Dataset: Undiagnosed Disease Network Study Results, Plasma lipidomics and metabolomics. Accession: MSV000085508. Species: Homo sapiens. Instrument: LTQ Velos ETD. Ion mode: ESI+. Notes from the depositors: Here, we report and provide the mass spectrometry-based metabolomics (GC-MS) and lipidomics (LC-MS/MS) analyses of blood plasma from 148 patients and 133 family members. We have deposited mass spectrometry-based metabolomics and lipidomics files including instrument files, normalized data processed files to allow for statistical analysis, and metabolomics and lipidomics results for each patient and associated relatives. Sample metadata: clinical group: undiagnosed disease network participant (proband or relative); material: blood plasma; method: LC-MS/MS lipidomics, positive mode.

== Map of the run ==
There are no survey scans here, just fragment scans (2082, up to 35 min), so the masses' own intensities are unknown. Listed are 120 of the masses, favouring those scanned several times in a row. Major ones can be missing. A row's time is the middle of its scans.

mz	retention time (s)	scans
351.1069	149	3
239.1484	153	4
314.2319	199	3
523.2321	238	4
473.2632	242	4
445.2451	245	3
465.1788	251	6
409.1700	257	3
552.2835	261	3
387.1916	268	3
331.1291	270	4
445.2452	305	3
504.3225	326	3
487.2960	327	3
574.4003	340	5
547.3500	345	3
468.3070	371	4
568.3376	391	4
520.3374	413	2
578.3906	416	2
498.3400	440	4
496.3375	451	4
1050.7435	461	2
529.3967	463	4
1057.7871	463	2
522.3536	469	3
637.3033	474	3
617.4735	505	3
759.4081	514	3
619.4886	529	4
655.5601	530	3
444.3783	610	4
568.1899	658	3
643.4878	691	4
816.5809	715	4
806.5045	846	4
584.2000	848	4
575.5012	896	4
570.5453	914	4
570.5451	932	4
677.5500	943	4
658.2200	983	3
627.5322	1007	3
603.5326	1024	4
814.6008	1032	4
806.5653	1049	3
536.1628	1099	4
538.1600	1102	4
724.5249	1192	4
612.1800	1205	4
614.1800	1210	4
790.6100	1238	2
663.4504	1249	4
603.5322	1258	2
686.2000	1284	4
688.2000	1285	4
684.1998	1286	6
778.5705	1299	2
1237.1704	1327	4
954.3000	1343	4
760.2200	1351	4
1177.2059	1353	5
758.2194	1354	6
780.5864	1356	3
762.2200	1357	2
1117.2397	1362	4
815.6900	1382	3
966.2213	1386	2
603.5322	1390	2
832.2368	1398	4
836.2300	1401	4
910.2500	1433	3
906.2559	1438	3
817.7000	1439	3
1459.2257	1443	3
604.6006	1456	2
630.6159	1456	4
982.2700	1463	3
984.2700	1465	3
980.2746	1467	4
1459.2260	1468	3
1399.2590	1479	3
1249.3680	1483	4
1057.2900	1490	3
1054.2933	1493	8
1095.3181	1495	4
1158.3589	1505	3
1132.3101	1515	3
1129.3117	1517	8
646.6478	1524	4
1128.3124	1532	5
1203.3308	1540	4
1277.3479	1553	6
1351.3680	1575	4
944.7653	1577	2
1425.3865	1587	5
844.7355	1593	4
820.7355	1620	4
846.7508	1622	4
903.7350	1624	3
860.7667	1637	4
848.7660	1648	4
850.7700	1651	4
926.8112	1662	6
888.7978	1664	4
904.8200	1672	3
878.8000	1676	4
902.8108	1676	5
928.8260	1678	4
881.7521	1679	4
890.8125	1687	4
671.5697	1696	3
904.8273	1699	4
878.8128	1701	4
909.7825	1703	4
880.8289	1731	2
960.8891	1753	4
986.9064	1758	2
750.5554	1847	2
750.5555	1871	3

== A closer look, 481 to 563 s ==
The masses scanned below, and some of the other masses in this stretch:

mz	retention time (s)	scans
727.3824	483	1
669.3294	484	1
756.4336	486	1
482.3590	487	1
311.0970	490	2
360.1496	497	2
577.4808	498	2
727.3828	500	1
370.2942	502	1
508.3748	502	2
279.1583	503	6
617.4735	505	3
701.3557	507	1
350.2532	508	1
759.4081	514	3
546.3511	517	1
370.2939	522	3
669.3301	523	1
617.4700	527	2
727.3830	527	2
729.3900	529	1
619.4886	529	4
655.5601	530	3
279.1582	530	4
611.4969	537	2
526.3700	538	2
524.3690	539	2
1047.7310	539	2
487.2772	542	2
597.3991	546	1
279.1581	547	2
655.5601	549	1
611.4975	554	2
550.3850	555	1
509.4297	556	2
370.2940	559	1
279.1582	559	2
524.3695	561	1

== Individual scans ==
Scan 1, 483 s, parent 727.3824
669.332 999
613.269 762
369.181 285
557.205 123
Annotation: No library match. Ranked ion formulas (unconfirmed): C32H59N2O16+, score 0.12.

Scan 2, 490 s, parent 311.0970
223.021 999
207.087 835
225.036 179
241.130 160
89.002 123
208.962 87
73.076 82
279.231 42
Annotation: Likely siloxane background ion. This scan alone may not settle the call.

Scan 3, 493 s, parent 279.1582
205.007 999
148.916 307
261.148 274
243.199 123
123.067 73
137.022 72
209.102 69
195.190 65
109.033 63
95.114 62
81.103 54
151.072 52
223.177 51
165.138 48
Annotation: The ion is C16H23O4+. This scan alone may not settle the call. Much of the strong signal is not assigned to this ion.

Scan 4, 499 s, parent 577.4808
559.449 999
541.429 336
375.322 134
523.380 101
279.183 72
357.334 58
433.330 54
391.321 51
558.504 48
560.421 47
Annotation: The ion is C36H65O5+. This scan alone may not settle the call. Much of the strong signal is not assigned to this ion.

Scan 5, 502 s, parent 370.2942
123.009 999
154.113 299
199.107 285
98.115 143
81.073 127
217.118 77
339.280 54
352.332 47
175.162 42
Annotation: Ion formula probably C21H40NO4+. This scan alone may not settle the call.

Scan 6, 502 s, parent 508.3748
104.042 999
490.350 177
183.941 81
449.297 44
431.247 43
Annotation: Ion formula probably C26H55NO6P+. This scan alone may not settle the call. Much of the strong signal is not assigned to this ion.

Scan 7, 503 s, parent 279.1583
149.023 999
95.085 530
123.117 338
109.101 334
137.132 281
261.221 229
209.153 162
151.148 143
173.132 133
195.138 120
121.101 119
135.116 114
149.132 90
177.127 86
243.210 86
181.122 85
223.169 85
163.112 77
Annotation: C16H23O4+; most likely C16H22O4 as [M+H]+. No structure assigned. Likely class: Benzene and substituted derivatives.
Annotated peaks:
  95.085 C7H11+
  109.101 C8H13+
  121.101 C9H13+
  123.117 C9H15+
  135.116 C10H15+
  137.132 C10H17+
  149.023 C8H5O3+
  149.132 C11H17+
  151.148 C11H19+
  163.112 C11H15O+
  173.132 C13H17+
  177.127 C12H17O+
  181.122 C11H17O2+
  195.138 C12H19O2+
  209.153 C13H21O2+
  223.169 C14H23O2+

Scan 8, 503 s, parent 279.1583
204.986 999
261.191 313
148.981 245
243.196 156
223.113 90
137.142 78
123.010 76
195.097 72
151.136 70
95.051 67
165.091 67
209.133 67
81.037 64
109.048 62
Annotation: The ion is C16H23O4+. This scan alone may not settle the call. Much of the strong signal is not assigned to this ion.

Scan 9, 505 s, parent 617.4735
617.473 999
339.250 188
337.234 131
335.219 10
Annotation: Ion formula probably C36H66NaO6+.
Annotated peaks:
  335.219 C18H32NaO4+
  337.234 C18H34NaO4+
  339.250 C18H36NaO4+
  617.473 C36H66NaO6+ (precursor)

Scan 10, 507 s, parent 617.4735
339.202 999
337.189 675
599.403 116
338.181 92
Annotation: Ion formula probably C36H66NaO6+. This scan alone may not settle the call.

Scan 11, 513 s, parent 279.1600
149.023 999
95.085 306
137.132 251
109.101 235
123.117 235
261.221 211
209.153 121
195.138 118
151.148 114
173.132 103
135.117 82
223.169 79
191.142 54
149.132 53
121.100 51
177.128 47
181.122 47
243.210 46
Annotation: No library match. Ranked ion formulas (unconfirmed): C13H27O4S+, score 0.19. Low-mass fragments fit 173.132 C13H17+, 151.148 C11H19+, 149.132 C11H17+, 137.132 C10H17+, 135.117 C10H15+, 123.117 C9H15+, 121.100 C9H13+, 109.101 C8H13+, 95.085 C7H11+.

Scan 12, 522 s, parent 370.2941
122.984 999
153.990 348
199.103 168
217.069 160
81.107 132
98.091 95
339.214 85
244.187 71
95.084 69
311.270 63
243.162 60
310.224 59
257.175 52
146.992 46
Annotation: Ion formula probably C21H40NO4+. This scan alone may not settle the call. Much of the strong signal is not assigned to this ion.

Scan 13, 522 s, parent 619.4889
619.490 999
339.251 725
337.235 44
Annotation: [M+H]+ of C38H66O6; a weak lead is CCCCCCCCCCCCCCCOC(=O)c1coc(COC(=O)CCCCCCCCCCCCCCC)cc1=O or something close to it.
Annotated peaks:
  337.235 C20H33O4+
  339.251 C20H35O4+
  619.490 C38H67O6+ (precursor)

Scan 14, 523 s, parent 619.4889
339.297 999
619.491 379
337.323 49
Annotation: Ion formula probably C36H68NaO6+. This scan alone may not settle the call. Much of the strong signal is not assigned to this ion.

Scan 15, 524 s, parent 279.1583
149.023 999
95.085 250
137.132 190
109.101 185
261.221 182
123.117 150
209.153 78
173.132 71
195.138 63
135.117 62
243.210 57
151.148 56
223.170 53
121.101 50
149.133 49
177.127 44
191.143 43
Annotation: C16H23O4+; most likely C16H22O4 as [M+H]+. No structure assigned. Likely class: Benzene and substituted derivatives.
Annotated peaks:
  95.085 C7H11+
  109.101 C8H13+
  121.101 C9H13+
  123.117 C9H15+
  135.117 C10H15+
  137.132 C10H17+
  149.023 C8H5O3+
  149.133 C11H17+
  151.148 C11H19+
  173.132 C13H17+
  177.127 C12H17O+
  191.143 C13H19O+
  195.138 C12H19O2+
  209.153 C13H21O2+
  223.170 C14H23O2+

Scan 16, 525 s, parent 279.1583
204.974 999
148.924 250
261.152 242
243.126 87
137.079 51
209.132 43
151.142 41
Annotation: The ion is C16H23O4+. This scan alone may not settle the call. Much of the strong signal is not assigned to this ion.

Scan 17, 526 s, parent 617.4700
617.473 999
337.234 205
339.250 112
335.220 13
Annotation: Ion formula probably C36H66NaO6+.
Annotated peaks:
  337.234 C18H34NaO4+
  339.250 C18H36NaO4+
  617.473 C36H66NaO6+ (precursor)

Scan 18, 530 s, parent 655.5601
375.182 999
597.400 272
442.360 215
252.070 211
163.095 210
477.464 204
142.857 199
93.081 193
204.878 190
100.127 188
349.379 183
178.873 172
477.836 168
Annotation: Ion formula probably C38H75N2O6+. This scan alone may not settle the call.

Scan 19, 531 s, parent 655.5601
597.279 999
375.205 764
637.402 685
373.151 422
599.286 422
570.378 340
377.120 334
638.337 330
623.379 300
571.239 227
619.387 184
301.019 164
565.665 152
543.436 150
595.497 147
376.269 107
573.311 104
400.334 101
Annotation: Ion formula probably C38H75N2O6+. This scan alone may not settle the call.

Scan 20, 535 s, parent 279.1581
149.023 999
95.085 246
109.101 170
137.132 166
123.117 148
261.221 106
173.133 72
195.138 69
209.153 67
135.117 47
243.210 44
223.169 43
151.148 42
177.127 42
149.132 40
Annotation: C16H23O4+; most likely C16H22O4 as [M+H]+. No structure assigned. Likely class: Benzene and substituted derivatives.
Annotated peaks:
  95.085 C7H11+
  109.101 C8H13+
  123.117 C9H15+
  135.117 C10H15+
  137.132 C10H17+
  149.023 C8H5O3+
  149.132 C11H17+
  151.148 C11H19+
  173.133 C13H17+
  177.127 C12H17O+
  195.138 C12H19O2+
  209.153 C13H21O2+
  223.169 C14H23O2+

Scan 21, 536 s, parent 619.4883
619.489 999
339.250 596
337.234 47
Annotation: Ion formula probably C36H68NaO6+. This scan alone may not settle the call.
Annotated peaks:
  337.234 C18H34NaO4+
  339.250 C18H36NaO4+
  619.489 C36H68NaO6+ (precursor)

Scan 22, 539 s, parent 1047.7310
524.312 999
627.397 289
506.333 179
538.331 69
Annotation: The ion is C52H109N2O14P2+. This scan alone may not settle the call. Much of the strong signal is not assigned to this ion.

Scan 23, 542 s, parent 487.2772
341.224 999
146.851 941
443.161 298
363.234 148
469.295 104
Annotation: Ion formula probably C23H45NaO7P+. This scan alone may not settle the call.

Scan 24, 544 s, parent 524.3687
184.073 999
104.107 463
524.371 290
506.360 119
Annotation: Lipid: LPC 18:0 (C26H54NO7P, [M+H]+).
Annotated peaks:
  104.107 C5H14NO+
  184.073 C5H15NO4P+
  506.360 C26H53NO6P+
  524.371 C26H55NO7P+ (precursor)

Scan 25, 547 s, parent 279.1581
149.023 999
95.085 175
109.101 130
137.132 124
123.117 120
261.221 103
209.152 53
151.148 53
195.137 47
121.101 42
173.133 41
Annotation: C16H23O4+; most likely C16H22O4 as [M+H]+. No structure assigned. Likely class: Benzene and substituted derivatives.
Annotated peaks:
  95.085 C7H11+
  109.101 C8H13+
  121.101 C9H13+
  123.117 C9H15+
  137.132 C10H17+
  149.023 C8H5O3+
  151.148 C11H19+
  173.133 C13H17+
  195.137 C12H19O2+
  209.152 C13H21O2+

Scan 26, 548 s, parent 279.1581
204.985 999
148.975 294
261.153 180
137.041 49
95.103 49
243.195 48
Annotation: The ion is C16H23O4+. This scan alone may not settle the call. Much of the strong signal is not assigned to this ion.

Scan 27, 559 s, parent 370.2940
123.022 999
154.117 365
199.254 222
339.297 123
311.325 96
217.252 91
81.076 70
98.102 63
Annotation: Ion formula probably C21H40NO4+.

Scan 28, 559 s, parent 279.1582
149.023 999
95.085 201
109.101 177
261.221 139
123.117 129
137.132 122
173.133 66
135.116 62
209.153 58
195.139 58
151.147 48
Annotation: C16H23O4+; most likely C16H22O4 as [M+H]+. No structure assigned. Likely class: Benzene and substituted derivatives.
Annotated peaks:
  95.085 C7H11+
  109.101 C8H13+
  123.117 C9H15+
  135.116 C10H15+
  137.132 C10H17+
  149.023 C8H5O3+
  151.147 C11H19+
  173.133 C13H17+
  209.153 C13H21O2+

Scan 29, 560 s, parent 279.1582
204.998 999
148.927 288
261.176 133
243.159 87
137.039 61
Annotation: The ion is C16H23O4+. This scan alone may not settle the call. Much of the strong signal is not assigned to this ion.

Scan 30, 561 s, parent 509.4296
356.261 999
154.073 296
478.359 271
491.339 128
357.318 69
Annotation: Ion formula probably C30H57N2O4+. This scan alone may not settle the call.

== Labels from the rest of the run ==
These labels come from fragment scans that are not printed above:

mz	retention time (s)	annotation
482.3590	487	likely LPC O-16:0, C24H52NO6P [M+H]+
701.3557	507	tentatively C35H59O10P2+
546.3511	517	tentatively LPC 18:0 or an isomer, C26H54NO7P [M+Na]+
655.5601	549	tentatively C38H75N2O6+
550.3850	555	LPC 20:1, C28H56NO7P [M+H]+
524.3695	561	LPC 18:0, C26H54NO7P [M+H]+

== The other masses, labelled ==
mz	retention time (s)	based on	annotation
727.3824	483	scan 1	no label
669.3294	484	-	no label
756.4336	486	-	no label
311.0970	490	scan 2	probably a siloxane background ion
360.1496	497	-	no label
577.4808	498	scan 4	probably C36H65O5+ (the spectrum may be mixed)
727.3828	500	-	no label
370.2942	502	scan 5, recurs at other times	tentatively C21H40NO4+ (perhaps background, or a peak's tail)
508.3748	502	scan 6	tentatively C26H55NO6P+ (the spectrum may be mixed)
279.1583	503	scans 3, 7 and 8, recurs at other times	probably C16H22O4 [M+H]+ (perhaps background, or a peak's tail)
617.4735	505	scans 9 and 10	tentatively C36H66NaO6+
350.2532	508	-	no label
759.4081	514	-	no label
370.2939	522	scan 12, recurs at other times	tentatively C21H40NO4+ (the spectrum may be mixed) (perhaps background, or a peak's tail)
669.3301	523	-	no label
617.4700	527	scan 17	tentatively C36H66NaO6+
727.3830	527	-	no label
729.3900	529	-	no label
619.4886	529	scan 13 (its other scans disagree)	tentatively CCCCCCCCCCCCCCCOC(=O)c1coc(COC(=O)CCCCCCCCCCCCCCC)cc1=O or an isomer, C38H66O6 [M+H]+
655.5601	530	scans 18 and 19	tentatively C38H75N2O6+
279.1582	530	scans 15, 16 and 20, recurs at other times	probably C16H22O4 [M+H]+ (perhaps background, or a peak's tail)
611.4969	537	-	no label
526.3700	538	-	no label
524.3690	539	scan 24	LPC 18:0, C26H54NO7P [M+H]+
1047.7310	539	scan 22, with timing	probably [2M+H]+ of the molecule that gives 524.3690 (LPC 18:0)
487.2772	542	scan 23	tentatively C23H45NaO7P+
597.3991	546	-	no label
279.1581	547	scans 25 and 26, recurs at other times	probably C16H22O4 [M+H]+ (perhaps background, or a peak's tail)
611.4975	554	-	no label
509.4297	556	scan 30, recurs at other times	tentatively C30H57N2O4+ (perhaps background, or a peak's tail)
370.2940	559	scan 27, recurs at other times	tentatively C21H40NO4+ (perhaps background, or a peak's tail)
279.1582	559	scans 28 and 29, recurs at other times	probably C16H22O4 [M+H]+ (perhaps background, or a peak's tail)

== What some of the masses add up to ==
- At 539 s, 2 masses probably come from one molecule, LPC 18:0 (C26H54NO7P): 524.3690 [M+H]+ and 1047.7310 [2M+H]+.